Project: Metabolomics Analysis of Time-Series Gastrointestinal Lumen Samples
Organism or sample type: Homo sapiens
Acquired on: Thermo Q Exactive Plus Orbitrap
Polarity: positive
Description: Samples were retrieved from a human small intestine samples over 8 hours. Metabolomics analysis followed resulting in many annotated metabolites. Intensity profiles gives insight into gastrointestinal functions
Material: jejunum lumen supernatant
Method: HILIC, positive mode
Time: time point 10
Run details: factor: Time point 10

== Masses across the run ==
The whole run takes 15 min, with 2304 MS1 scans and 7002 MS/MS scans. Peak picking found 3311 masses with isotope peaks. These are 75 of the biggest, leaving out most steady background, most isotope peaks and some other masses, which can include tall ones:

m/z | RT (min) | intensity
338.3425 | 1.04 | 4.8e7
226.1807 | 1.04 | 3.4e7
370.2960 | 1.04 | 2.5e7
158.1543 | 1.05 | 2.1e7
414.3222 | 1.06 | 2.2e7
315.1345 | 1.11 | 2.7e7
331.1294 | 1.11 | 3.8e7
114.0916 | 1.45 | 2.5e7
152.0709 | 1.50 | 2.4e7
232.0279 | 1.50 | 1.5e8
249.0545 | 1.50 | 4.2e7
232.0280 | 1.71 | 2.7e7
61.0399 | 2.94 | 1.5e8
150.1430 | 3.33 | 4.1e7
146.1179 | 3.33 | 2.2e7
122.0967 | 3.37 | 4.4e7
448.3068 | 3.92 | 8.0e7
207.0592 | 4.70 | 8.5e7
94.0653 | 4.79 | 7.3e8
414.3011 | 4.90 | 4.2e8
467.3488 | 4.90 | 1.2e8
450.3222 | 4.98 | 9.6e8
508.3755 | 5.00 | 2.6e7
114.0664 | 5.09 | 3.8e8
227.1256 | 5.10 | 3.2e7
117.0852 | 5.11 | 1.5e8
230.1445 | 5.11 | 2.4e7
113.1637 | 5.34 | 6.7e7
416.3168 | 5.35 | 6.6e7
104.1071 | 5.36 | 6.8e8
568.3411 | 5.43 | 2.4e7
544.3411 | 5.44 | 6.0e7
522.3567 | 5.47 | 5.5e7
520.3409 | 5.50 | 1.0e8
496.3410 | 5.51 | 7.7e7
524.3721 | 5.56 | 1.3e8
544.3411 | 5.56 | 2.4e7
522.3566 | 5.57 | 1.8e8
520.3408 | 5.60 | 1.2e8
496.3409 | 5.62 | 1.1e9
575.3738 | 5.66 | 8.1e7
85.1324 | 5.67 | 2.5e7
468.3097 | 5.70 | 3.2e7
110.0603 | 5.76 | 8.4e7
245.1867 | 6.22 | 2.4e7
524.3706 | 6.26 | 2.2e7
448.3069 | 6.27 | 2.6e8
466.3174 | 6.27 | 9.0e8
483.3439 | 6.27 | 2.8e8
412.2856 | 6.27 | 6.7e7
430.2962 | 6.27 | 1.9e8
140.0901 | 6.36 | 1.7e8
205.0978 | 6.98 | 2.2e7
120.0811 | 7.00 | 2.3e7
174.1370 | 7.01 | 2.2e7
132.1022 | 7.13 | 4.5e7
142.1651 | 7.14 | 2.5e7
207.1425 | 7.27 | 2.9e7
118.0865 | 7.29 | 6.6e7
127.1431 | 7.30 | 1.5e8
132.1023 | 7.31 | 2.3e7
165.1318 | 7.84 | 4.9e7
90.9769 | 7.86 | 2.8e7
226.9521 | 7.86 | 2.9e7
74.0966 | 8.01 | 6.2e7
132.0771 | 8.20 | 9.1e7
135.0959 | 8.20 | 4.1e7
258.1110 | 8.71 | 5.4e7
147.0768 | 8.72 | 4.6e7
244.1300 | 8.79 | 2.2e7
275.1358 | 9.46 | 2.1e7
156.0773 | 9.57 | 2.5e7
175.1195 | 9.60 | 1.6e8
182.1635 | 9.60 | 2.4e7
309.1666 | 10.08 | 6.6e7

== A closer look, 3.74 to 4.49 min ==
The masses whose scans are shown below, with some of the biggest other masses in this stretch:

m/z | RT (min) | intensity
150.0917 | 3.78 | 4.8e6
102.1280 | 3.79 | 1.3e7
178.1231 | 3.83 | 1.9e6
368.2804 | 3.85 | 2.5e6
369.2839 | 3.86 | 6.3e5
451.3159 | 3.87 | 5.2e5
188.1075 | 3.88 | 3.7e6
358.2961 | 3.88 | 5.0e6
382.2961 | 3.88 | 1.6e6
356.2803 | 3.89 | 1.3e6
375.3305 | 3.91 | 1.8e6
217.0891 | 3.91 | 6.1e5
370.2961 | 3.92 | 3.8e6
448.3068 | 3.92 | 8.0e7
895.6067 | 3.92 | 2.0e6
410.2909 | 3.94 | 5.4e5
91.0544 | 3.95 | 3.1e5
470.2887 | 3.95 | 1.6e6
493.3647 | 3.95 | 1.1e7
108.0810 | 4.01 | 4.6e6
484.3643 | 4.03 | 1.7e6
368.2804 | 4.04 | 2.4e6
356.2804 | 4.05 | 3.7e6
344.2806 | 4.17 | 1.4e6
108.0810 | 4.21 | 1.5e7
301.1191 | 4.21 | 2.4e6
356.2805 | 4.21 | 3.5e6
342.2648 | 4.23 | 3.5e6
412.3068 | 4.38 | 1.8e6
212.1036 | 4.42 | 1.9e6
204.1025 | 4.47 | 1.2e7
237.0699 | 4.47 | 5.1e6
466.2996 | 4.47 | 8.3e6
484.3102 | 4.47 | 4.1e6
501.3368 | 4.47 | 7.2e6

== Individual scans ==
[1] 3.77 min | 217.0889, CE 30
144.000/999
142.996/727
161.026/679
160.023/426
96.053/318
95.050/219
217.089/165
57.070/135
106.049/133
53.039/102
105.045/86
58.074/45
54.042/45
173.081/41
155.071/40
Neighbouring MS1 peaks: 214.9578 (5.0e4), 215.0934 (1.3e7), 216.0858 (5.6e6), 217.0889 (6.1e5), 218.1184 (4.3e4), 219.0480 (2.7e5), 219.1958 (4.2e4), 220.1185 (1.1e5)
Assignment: Reads as magnesium adduct ion (MgC4H16N3O4Na+).

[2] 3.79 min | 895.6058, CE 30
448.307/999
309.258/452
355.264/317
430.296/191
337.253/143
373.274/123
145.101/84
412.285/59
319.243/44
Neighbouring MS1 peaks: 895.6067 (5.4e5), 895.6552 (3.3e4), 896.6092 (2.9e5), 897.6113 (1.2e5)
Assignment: Tentative composition C52H83N2O10+. Likely class: Steroids and steroid derivatives.
Peak formulas, by exact mass:
  145.101 C11H13+
  309.258 C23H33+
  319.243 C24H31+
  337.253 C24H33O+
  355.264 C24H35O2+
  373.274 C24H37O3+
  412.285 C26H38NO3+
  430.296 C26H40NO4+
  448.307 C26H42NO5+

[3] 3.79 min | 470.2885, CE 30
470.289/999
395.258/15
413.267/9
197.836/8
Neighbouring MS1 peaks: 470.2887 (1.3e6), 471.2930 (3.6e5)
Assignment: Tentative composition C26H41NNaO5+. This scan alone may not settle the call.
Peak formulas, by exact mass:
  395.258 C26H35O3+
  413.267 C24H38NaO4+ loss of C2H3NO
  470.289 precursor
Ranked candidates for C26H41NO5 [M+Na]+:
  CC(CCC(=O)NCC(=O)O)C1CCC2C3C(O)CC4CC(=O)CCC4(C)C3CCC12C (in silico): 0.08
  7-oxo-glycolithocholate, CC(CCC(=O)NCC(=O)O)C1CCC2C3C(=O)CC4CC(O)CCC4(C)C3CCC12C: 0.05
  CC(CCC(=O)NCC(=O)O)C1CCC2C3CCC4CC(O)CCC4(C)C3CC(=O)C12C (in silico): 0.03
  none of these: 0.84

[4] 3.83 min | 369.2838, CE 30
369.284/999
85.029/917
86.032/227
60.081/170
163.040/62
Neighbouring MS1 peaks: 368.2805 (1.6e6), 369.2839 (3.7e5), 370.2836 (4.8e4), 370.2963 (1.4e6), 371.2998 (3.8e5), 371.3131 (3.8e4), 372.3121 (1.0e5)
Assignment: The ion is C21H38NO4+. Likely class: Fatty Acyls. What was isolated is the M+1 isotope of that ion.

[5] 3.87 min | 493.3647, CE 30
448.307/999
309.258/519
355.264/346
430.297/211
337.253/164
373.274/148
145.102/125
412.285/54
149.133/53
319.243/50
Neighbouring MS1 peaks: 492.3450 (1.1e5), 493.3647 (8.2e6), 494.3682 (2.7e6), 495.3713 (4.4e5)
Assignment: Likely formula C28H45NO5 ([M+NH4]+, ion C28H49N2O5+).
Peak formulas, by exact mass:
  145.102 C11H13+
  149.133 C11H17+
  373.274 C24H37O3+
  412.285 C26H38NO3+
  430.297 C26H40NO4+
  448.307 C26H42NO5+ loss of C2H7N

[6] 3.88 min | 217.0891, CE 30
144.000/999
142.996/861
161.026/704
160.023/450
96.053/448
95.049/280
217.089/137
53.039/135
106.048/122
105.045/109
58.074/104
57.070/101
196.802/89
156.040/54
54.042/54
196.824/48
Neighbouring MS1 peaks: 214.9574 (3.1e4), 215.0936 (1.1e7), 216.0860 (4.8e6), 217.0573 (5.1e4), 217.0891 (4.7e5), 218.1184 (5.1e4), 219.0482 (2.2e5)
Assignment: Reads as magnesium adduct ion (MgC4H16N3O4Na+).

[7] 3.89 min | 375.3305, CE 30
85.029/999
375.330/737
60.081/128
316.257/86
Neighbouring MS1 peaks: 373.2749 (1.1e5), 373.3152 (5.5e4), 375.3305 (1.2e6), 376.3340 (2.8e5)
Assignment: Small ions: 85.029 C4H5O2+, 60.081 C3H10N+.

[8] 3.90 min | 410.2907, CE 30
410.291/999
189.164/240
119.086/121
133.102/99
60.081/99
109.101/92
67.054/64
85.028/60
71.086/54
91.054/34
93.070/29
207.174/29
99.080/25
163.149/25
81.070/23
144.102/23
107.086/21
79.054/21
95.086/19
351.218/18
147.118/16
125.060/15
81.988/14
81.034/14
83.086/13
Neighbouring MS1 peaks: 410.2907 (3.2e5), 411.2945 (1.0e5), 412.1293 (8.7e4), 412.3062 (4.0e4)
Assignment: Likely formula C23H39NO5 ([M+H]+, ion C23H40NO5+).
Peak formulas, by exact mass:
  60.081 C3H10N+
  67.054 C5H7+
  71.086 C5H11+
  79.054 C6H7+
  81.034 C5H5O+
  81.070 C6H9+
  83.086 C6H11+
  85.028 C4H5O2+
  91.054 C7H7+
  93.070 C7H9+
  95.086 C7H11+
  99.080 C6H11O+
  107.086 C8H11+
  109.101 C8H13+
  119.086 C9H11+
  125.060 C7H9O2+
  133.102 C10H13+
  144.102 C7H14NO2+
  147.118 C11H15+
  163.149 C12H19+
  189.164 C14H21+
  207.174 C14H23O+
  351.218 C20H31O5+ loss of C3H9N
  410.291 precursor

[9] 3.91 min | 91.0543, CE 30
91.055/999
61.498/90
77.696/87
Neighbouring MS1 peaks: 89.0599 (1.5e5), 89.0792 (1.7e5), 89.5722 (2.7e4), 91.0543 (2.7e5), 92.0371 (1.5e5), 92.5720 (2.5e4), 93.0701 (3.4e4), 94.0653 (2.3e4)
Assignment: The ion is C7H7+. May be an in-source fragment.

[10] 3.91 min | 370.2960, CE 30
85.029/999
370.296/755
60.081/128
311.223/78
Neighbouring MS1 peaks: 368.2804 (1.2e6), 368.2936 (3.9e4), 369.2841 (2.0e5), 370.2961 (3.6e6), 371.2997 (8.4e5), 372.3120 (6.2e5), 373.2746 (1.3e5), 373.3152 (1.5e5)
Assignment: Likely formula C21H40NO4 ([M]+, ion C21H40NO4+).
Peak formulas, by exact mass:
  60.081 C3H10N+
  85.029 C4H5O2+
  311.223 C18H31O4+ loss of C3H9N
  370.296 precursor

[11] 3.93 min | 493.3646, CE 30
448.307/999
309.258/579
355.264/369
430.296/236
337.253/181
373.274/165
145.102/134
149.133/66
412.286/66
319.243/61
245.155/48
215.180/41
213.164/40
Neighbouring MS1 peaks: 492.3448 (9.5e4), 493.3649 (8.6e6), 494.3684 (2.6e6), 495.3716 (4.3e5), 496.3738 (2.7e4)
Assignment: Likely formula C28H45NO5 ([M+NH4]+, ion C28H49N2O5+).
Peak formulas, by exact mass:
  145.102 C11H13+
  149.133 C11H17+
  213.164 C16H21+
  215.180 C16H23+
  245.155 C16H21O2+
  373.274 C24H37O3+
  412.286 C26H38NO3+
  430.296 C26H40NO4+
  448.307 C26H42NO5+ loss of C2H7N

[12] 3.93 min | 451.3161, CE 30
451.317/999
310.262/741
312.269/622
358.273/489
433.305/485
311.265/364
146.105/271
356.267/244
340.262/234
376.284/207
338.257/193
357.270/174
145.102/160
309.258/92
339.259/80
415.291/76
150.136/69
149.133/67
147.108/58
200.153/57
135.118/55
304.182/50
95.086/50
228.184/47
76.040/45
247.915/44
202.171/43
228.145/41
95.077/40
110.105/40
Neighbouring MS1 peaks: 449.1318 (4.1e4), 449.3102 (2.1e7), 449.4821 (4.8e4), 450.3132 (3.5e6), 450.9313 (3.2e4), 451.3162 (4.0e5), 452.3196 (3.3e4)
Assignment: Tentative composition C25H43N2O5+. This ion alone may not settle the call.
Peak formulas, by exact mass:
  76.040 C2H6NO2+
  95.086 C7H11+
  145.102 C11H13+
  149.133 C11H17+
  309.258 C23H33+
  312.269 C22H34N+
  338.257 C19H34N2O3+•
  451.317 precursor

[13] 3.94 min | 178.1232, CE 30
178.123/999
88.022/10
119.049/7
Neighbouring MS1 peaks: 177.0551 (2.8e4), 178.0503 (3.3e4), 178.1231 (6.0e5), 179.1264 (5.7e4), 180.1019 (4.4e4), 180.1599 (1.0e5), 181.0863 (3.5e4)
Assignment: Tentative composition C11H16NO+.

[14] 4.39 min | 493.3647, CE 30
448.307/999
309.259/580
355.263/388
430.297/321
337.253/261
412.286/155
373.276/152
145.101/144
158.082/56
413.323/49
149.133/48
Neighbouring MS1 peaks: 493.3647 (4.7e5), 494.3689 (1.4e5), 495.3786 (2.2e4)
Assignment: Likely formula C28H45NO5 ([M+NH4]+, ion C28H49N2O5+).
Peak formulas, by exact mass:
  145.101 C11H13+
  149.133 C11H17+
  158.082 C7H12NO3+
  373.276 C27H35N+•
  412.286 C26H38NO3+
  430.297 C26H40NO4+
  448.307 C26H42NO5+ loss of C2H7N

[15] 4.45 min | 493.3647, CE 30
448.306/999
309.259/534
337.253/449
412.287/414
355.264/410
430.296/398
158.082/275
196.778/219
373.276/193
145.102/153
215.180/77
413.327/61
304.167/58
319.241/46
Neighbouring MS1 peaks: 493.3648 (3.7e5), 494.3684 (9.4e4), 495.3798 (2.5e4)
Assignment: Likely formula C28H45NO5 ([M+NH4]+, ion C28H49N2O5+).
Peak formulas, by exact mass:
  145.102 C11H13+
  158.082 C7H12NO3+
  215.180 C16H23+
  373.276 C24H37O3+
  412.287 C26H38NO3+
  413.327 C24H45O5+ loss of C4H4N2
  430.296 C26H40NO4+
  448.306 C26H42NO5+ loss of C2H7N

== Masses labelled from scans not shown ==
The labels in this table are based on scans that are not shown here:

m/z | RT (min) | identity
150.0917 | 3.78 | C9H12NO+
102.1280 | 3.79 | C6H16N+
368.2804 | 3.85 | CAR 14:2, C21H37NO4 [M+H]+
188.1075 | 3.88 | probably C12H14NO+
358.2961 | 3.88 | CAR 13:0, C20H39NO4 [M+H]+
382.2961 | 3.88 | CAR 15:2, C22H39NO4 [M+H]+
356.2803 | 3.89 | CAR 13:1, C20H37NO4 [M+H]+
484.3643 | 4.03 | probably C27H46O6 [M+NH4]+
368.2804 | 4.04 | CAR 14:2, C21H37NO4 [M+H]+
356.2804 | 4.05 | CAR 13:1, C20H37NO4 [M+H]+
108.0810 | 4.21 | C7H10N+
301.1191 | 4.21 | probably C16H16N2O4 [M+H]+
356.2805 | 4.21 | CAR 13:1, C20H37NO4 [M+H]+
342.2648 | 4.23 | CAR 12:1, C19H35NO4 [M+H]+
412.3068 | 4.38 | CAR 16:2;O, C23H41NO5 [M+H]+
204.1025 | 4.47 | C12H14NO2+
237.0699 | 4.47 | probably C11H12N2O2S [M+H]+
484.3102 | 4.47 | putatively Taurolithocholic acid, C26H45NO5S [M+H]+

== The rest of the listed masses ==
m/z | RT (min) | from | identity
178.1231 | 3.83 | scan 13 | tentatively C11H16NO+
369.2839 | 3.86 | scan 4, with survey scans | probably an isotope peak of 368.2804
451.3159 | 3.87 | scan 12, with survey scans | probably an isotope peak of 448.3068, and not the ion that its scan alone suggests
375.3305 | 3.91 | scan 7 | not assigned
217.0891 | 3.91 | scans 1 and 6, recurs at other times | probably a magnesium adduct ion (perhaps background, or a peak's tail)
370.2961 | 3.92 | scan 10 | probably C21H40NO4 [M]+
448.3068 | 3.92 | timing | probably [M+H]+ of the molecule that gives 470.2887 (tentatively C26H41NO5)
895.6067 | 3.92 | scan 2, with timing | probably [2M+H]+ of the molecule that gives 470.2887 (tentatively C26H41NO5)
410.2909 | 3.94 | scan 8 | probably C23H39NO5 [M+H]+
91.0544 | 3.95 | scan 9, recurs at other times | probably C7H7+ (perhaps background, or a peak's tail)
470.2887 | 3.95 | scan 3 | tentatively C26H41NNaO5+, which with 448.3068 and 895.6067 fits [M+Na]+ of C26H41NO5
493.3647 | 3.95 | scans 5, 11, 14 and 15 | probably C28H45NO5 [M+NH4]+
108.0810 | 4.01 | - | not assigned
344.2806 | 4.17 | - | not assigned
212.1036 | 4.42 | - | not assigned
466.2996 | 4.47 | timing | probably [M+H-H2O]+ of the molecule that gives 484.3102 (putatively Taurolithocholic acid)
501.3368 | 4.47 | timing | probably [M+NH4]+ of the molecule that gives 484.3102 (putatively Taurolithocholic acid)

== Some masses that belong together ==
- At 3.95 min, 3 masses probably come from one molecule, C26H41NO5: 470.2887 [M+Na]+, 448.3068 [M+H]+ and 895.6067 [2M+H]+.
- At 4.47 min, 3 masses probably come from one molecule, putatively Taurolithocholic acid (C26H45NO5S): 484.3102 [M+H]+, 501.3368 [M+NH4]+ and 466.2996 [M+H-H2O]+.